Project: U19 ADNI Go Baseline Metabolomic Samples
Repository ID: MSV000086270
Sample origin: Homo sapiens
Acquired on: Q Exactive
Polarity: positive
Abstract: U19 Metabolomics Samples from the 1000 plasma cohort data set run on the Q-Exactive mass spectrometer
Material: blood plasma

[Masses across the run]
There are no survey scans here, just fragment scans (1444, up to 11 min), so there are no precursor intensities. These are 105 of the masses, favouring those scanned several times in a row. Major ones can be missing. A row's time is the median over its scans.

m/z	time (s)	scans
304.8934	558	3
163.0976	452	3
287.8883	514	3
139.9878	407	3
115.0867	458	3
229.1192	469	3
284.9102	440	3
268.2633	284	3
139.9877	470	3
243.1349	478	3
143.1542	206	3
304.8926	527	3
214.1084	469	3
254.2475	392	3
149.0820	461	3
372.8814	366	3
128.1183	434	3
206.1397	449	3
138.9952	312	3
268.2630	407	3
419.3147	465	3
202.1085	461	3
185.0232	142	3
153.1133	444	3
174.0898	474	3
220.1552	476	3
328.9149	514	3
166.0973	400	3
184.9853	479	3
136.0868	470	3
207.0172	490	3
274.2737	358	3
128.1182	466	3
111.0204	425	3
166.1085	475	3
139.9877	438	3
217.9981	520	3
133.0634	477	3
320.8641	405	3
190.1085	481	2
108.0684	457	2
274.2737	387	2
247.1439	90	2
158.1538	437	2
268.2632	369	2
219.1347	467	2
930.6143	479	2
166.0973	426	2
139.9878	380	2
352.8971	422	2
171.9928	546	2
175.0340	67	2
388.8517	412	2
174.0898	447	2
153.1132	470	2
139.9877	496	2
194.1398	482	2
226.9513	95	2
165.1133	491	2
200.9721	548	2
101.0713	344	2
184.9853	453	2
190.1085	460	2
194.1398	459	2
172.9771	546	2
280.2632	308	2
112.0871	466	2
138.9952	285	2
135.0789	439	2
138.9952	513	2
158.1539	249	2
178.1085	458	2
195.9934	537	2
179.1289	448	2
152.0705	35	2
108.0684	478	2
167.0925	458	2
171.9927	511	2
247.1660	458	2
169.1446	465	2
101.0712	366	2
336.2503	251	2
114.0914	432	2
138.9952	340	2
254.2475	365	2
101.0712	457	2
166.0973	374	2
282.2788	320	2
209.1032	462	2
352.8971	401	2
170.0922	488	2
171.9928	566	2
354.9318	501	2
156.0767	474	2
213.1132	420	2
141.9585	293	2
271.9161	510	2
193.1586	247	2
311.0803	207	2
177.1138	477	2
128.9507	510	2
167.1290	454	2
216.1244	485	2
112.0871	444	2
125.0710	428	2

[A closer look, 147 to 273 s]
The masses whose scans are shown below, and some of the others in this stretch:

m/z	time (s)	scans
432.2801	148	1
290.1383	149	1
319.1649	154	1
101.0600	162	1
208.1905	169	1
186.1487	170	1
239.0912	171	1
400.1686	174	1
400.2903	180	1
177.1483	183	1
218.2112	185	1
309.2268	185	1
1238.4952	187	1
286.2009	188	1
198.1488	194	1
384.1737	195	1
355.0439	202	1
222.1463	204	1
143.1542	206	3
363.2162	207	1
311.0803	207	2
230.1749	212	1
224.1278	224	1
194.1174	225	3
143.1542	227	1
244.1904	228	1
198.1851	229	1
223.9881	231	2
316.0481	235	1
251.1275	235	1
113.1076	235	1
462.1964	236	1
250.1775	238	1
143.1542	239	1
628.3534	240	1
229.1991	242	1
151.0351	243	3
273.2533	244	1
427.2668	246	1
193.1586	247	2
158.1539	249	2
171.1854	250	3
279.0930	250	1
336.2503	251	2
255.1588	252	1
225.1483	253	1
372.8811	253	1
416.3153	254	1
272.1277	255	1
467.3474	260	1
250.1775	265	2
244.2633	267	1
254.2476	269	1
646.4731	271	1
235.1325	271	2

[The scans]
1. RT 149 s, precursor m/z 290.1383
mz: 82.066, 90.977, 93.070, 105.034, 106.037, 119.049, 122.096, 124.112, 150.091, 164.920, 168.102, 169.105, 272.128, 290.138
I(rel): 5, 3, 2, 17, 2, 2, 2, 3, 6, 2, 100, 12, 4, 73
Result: [M+H]+, C16H19NO4, CN1C2CCC1C(C(=O)O)C(OC(=O)c1ccccc1)C2, Benzoylecgonine [level 2].
Peak formulas, by exact mass:
290.138 C16H20NO4+ precursor
272.128 C16H18NO3+ loss of H2O
168.102 C9H14NO2+
150.091 C9H12NO+
124.112 C8H14N+
122.096 C8H12N+
119.049 C8H7O+
105.034 C7H5O+ benzoyl
93.070 C7H9+
82.066 C5H8N+

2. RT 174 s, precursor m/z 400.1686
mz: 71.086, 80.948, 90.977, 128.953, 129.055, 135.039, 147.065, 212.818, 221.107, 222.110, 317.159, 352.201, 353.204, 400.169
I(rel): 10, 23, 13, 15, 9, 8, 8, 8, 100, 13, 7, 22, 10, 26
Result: Likely Quetiapine Sulfoxide, [O-][S+]1c2ccccc2N=C(N2CCN(CCOCCO)CC2)c2ccccc21 (C21H25N3O3S, [M+H]+).
Possible structures for C21H25N3O3S [M+H]+ (probability):
Quetiapine Sulfoxide, [O-][S+]1c2ccccc2N=C(N2CCN(CCOCCO)CC2)c2ccccc21: 0.76
other: 0.24
Peak formulas, by exact mass:
400.169 C21H26N3O3S+ precursor
352.201 C21H26N3O2+ loss of OS
221.107 C15H13N2+
129.055 C6H9O3+
71.086 C5H11+

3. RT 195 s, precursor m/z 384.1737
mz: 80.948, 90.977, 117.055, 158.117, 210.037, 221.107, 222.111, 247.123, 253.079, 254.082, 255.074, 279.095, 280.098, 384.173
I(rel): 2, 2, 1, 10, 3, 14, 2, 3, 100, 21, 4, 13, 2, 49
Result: [M+H]+ of Quetiapine (C21H25N3O2S); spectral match. OCCOCCN1CCN(C2=Nc3ccccc3Sc3ccccc32)CC1.
Peak formulas, by exact mass:
384.173 C21H26N3O2S+ precursor
279.095 C17H15N2S+
253.079 C15H13N2S+
247.123 C17H15N2+
221.107 C15H13N2+
210.037 C13H8NS+
158.117 C8H16NO2+

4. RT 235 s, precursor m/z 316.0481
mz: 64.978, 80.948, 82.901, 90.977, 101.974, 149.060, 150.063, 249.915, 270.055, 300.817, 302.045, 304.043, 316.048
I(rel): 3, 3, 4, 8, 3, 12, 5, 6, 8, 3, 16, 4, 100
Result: Tentative formulas, best first: C12H14NO7S+, score 0.10.

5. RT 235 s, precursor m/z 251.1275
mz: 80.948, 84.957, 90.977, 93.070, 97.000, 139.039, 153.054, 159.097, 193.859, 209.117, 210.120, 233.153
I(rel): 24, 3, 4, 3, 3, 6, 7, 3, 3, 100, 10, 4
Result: Tentative composition C14H19O4+. Another ion of the same compound would help confirm this.
Peak formulas, by exact mass:
209.117 C12H17O3+ loss of C2H2O
153.054 C8H9O3+ loss of C6H10O
139.039 C7H7O3+

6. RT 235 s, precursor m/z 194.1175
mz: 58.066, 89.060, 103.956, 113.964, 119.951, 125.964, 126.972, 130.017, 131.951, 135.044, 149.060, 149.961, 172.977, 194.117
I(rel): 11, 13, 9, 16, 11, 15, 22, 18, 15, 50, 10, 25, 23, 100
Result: The ion is C11H16NO2+. This scan alone may not settle the call.

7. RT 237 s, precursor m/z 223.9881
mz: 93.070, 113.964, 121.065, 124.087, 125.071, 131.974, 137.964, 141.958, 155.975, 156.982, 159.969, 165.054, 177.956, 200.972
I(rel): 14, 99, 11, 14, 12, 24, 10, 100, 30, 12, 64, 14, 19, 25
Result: Reads as inorganic or metal-containing ion.

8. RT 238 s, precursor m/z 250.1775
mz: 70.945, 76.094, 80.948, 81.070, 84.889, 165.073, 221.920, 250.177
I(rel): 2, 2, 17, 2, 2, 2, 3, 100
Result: The ion is C13H25NNaO2+. Another ion of the same compound would help confirm this.

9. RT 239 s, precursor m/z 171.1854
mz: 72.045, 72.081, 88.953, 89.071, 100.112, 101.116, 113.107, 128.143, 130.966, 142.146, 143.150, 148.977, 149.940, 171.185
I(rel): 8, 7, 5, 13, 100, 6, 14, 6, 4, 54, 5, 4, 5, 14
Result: C10H23N2+; most likely C10H22N2 as [M+H]+. No structure assigned.
Possible structures for C10H22N2 [M+H]+ (probability):
N,N,N',N'-tetraethylethene-1,2-diamine, CCN(C=CN(CC)CC)CC: 0.17
other: 0.83
Peak formulas, by exact mass:
171.185 C10H23N2+ precursor
128.143 C8H18N+ loss of C2H5N
113.107 C6H13N2+ loss of C4H10
100.112 C6H14N+ loss of C4H9N
72.081 C4H10N+ loss of C6H13N

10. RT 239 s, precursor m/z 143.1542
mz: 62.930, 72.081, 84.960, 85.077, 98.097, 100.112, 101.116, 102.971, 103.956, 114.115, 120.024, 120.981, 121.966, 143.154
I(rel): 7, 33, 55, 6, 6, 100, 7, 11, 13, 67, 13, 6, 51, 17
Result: C8H19N2+; most likely C8H18N2 as [M+H]+. No structure assigned.
Peak formulas, by exact mass:
143.154 C8H19N2+ precursor
100.112 C6H14N+ loss of C2H5N
98.097 C6H12N+ loss of C2H7N
85.077 C4H9N2+ loss of C4H10
72.081 C4H10N+ loss of C4H9N

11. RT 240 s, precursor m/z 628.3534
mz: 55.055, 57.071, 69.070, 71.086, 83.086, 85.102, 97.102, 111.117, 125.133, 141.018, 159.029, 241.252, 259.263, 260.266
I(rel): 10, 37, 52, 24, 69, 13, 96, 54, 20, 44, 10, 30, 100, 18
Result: C28H54NO14+; most likely C28H50O14 as [M+NH4]+. No structure assigned.
Peak formulas, by exact mass:
259.263 C16H35O2+
241.252 C16H33O+
159.029 C6H7O5+
141.018 C6H5O4+
125.133 C9H17+
111.117 C8H15+
97.102 C7H13+
85.102 C6H13+
83.086 C6H11+
71.086 C5H11+
69.070 C5H9+
57.071 C4H9+
55.055 C4H7+

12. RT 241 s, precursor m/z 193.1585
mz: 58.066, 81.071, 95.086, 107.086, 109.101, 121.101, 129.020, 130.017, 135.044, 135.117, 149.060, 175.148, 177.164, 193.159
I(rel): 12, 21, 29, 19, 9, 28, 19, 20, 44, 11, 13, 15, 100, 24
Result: The ion is C13H21O+.

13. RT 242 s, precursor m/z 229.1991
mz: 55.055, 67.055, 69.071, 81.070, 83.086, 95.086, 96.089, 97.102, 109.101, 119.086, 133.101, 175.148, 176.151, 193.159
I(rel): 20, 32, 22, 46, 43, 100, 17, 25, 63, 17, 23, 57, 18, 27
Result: The ion is C13H26NO2+. The selected precursor is its M+1 isotope peak.

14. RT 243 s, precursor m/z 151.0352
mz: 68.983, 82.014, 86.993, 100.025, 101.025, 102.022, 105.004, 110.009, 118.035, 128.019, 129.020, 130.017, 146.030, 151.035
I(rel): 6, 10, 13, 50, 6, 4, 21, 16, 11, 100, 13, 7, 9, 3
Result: Reads as magnesium adduct ion (MgC5H7N2O2+).

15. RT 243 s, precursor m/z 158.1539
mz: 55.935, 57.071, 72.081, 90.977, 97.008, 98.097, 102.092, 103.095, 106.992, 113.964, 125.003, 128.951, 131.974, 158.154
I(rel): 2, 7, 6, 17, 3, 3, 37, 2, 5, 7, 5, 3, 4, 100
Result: C9H20NO+; most likely C9H19NO as [M+H]+. No structure assigned.
Possible structures for C9H19NO [M+H]+ (probability):
N-(2-methylpropyl)pentanamide, CCCCC(=O)NCC(C)C: 0.11
3-methyl-N-(2-methylpropyl)butanamide, CC(C)CNC(=O)CC(C)C: 0.08
N,N-dibutylformamide, CCCCN(C=O)CCCC: 0.04
other: 0.77
Peak formulas, by exact mass:
158.154 C9H20NO+ precursor
102.092 C5H12NO+ loss of C4H8
98.097 C6H12N+ loss of C3H8O
72.081 C4H10N+ loss of C5H10O
57.071 C4H9+

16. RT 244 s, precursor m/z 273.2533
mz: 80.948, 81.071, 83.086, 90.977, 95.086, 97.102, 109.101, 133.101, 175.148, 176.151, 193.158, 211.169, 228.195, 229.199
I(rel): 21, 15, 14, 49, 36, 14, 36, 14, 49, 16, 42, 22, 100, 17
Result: Precursor loses C2H7N to 228.195.

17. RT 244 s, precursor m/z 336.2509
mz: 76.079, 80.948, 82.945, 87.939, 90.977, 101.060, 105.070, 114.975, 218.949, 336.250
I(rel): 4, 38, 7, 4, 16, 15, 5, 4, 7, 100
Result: Fragments with one fitting formula: 105.070 C8H9+, 101.060 C5H9O2+.

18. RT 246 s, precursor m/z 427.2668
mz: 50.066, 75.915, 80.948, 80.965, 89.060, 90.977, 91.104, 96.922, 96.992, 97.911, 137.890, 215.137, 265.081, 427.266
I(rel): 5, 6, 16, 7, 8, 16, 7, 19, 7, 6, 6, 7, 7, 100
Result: The ion is C21H40NaO7+. Another ion of the same compound would help confirm this.

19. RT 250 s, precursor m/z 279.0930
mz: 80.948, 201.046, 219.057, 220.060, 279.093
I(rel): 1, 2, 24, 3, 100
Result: Tentative composition C18H16OP+.

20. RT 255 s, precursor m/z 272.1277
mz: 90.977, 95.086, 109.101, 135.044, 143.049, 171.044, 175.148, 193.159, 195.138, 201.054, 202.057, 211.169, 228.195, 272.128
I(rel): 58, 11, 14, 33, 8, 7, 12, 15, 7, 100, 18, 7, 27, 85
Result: The ion is C16H18NO3+. Likely class: Benzodioxoles.
Peak formulas, by exact mass:
272.128 C16H18NO3+ precursor
201.054 C12H9O3+ loss of C4H9N
171.044 C11H7O2+
143.049 C10H7O+
135.044 C8H7O2+
109.101 C8H13+
95.086 C7H11+

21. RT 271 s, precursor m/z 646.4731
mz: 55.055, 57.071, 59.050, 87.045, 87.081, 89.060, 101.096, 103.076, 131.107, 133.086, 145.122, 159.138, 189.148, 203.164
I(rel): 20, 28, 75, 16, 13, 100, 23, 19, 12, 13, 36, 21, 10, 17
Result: C31H68NO12+; most likely C31H64O12 as [M+NH4]+. No structure assigned.
Peak formulas, by exact mass:
203.164 C11H23O3+
189.148 C10H21O3+
159.138 C9H19O2+
145.122 C8H17O2+
133.086 C6H13O3+
131.107 C7H15O2+
103.076 C5H11O2+
101.096 C6H13O+
89.060 C4H9O2+
87.081 C5H11O+
87.045 C4H7O2+
59.050 C3H7O+
57.071 C4H9+
55.055 C4H7+

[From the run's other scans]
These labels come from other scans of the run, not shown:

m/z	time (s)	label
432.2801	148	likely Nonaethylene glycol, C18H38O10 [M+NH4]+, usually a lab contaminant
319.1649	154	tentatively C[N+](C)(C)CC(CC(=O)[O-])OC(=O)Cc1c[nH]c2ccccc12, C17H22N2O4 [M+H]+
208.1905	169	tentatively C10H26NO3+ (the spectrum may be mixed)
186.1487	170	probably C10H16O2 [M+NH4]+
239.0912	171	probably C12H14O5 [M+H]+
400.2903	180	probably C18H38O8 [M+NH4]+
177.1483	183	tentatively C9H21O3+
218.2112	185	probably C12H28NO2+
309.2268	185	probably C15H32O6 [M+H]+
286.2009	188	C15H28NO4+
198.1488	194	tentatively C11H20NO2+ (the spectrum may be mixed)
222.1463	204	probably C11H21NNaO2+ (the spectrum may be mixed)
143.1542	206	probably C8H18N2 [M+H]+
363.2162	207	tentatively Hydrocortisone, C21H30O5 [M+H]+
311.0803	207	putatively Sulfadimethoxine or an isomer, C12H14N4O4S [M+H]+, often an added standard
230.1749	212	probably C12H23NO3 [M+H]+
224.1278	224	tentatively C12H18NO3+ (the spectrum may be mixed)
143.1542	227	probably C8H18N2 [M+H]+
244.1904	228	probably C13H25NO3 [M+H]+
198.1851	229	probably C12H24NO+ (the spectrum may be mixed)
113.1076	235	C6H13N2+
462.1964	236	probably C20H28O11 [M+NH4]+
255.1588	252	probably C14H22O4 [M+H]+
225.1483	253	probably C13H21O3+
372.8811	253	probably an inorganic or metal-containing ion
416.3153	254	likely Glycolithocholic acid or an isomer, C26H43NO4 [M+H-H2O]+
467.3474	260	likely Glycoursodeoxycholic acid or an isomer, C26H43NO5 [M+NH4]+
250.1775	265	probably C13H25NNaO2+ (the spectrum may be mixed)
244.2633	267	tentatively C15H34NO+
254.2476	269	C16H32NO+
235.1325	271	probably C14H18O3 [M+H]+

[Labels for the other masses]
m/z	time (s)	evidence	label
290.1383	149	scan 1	putatively Benzoylecgonine, C16H19NO4 [M+H]+
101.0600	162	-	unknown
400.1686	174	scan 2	likely Quetiapine Sulfoxide, C21H25N3O3S [M+H]+
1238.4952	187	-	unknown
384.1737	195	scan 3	putatively Quetiapine, C21H25N3O2S [M+H]+
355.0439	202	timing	probably [M+2Na-H]+ of the molecule that gives 311.0803 (putatively Sulfadimethoxine or an isomer), often an added standard
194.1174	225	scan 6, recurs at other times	probably C11H16NO2+ (perhaps background, or a peak's tail)
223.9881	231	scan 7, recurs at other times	probably an inorganic or metal-containing ion (perhaps background, or a peak's tail)
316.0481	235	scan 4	unknown
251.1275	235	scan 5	tentatively C14H19O4+
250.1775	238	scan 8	probably C13H25NNaO2+
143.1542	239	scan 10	probably C8H18N2 [M+H]+
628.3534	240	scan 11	probably C28H50O14 [M+NH4]+
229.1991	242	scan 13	perhaps an isotope peak of C13H26NO2+
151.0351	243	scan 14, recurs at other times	probably a magnesium adduct ion (perhaps background, or a peak's tail)
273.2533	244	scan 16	unknown
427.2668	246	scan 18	probably C21H40NaO7+
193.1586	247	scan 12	probably C13H21O+
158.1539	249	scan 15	probably C9H19NO [M+H]+
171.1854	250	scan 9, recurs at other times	probably C10H22N2 [M+H]+ (perhaps background, or a peak's tail)
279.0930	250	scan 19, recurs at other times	tentatively C18H16OP+ (perhaps background, or a peak's tail)
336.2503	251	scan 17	unknown
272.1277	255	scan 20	C16H18NO3+
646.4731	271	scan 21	probably C31H64O12 [M+NH4]+

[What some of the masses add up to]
- At 207 s, 2 masses probably come from one molecule, putatively Sulfadimethoxine or an isomer (C12H14N4O4S), often an added standard: 311.0803 [M+H]+ and 355.0439 [M+2Na-H]+.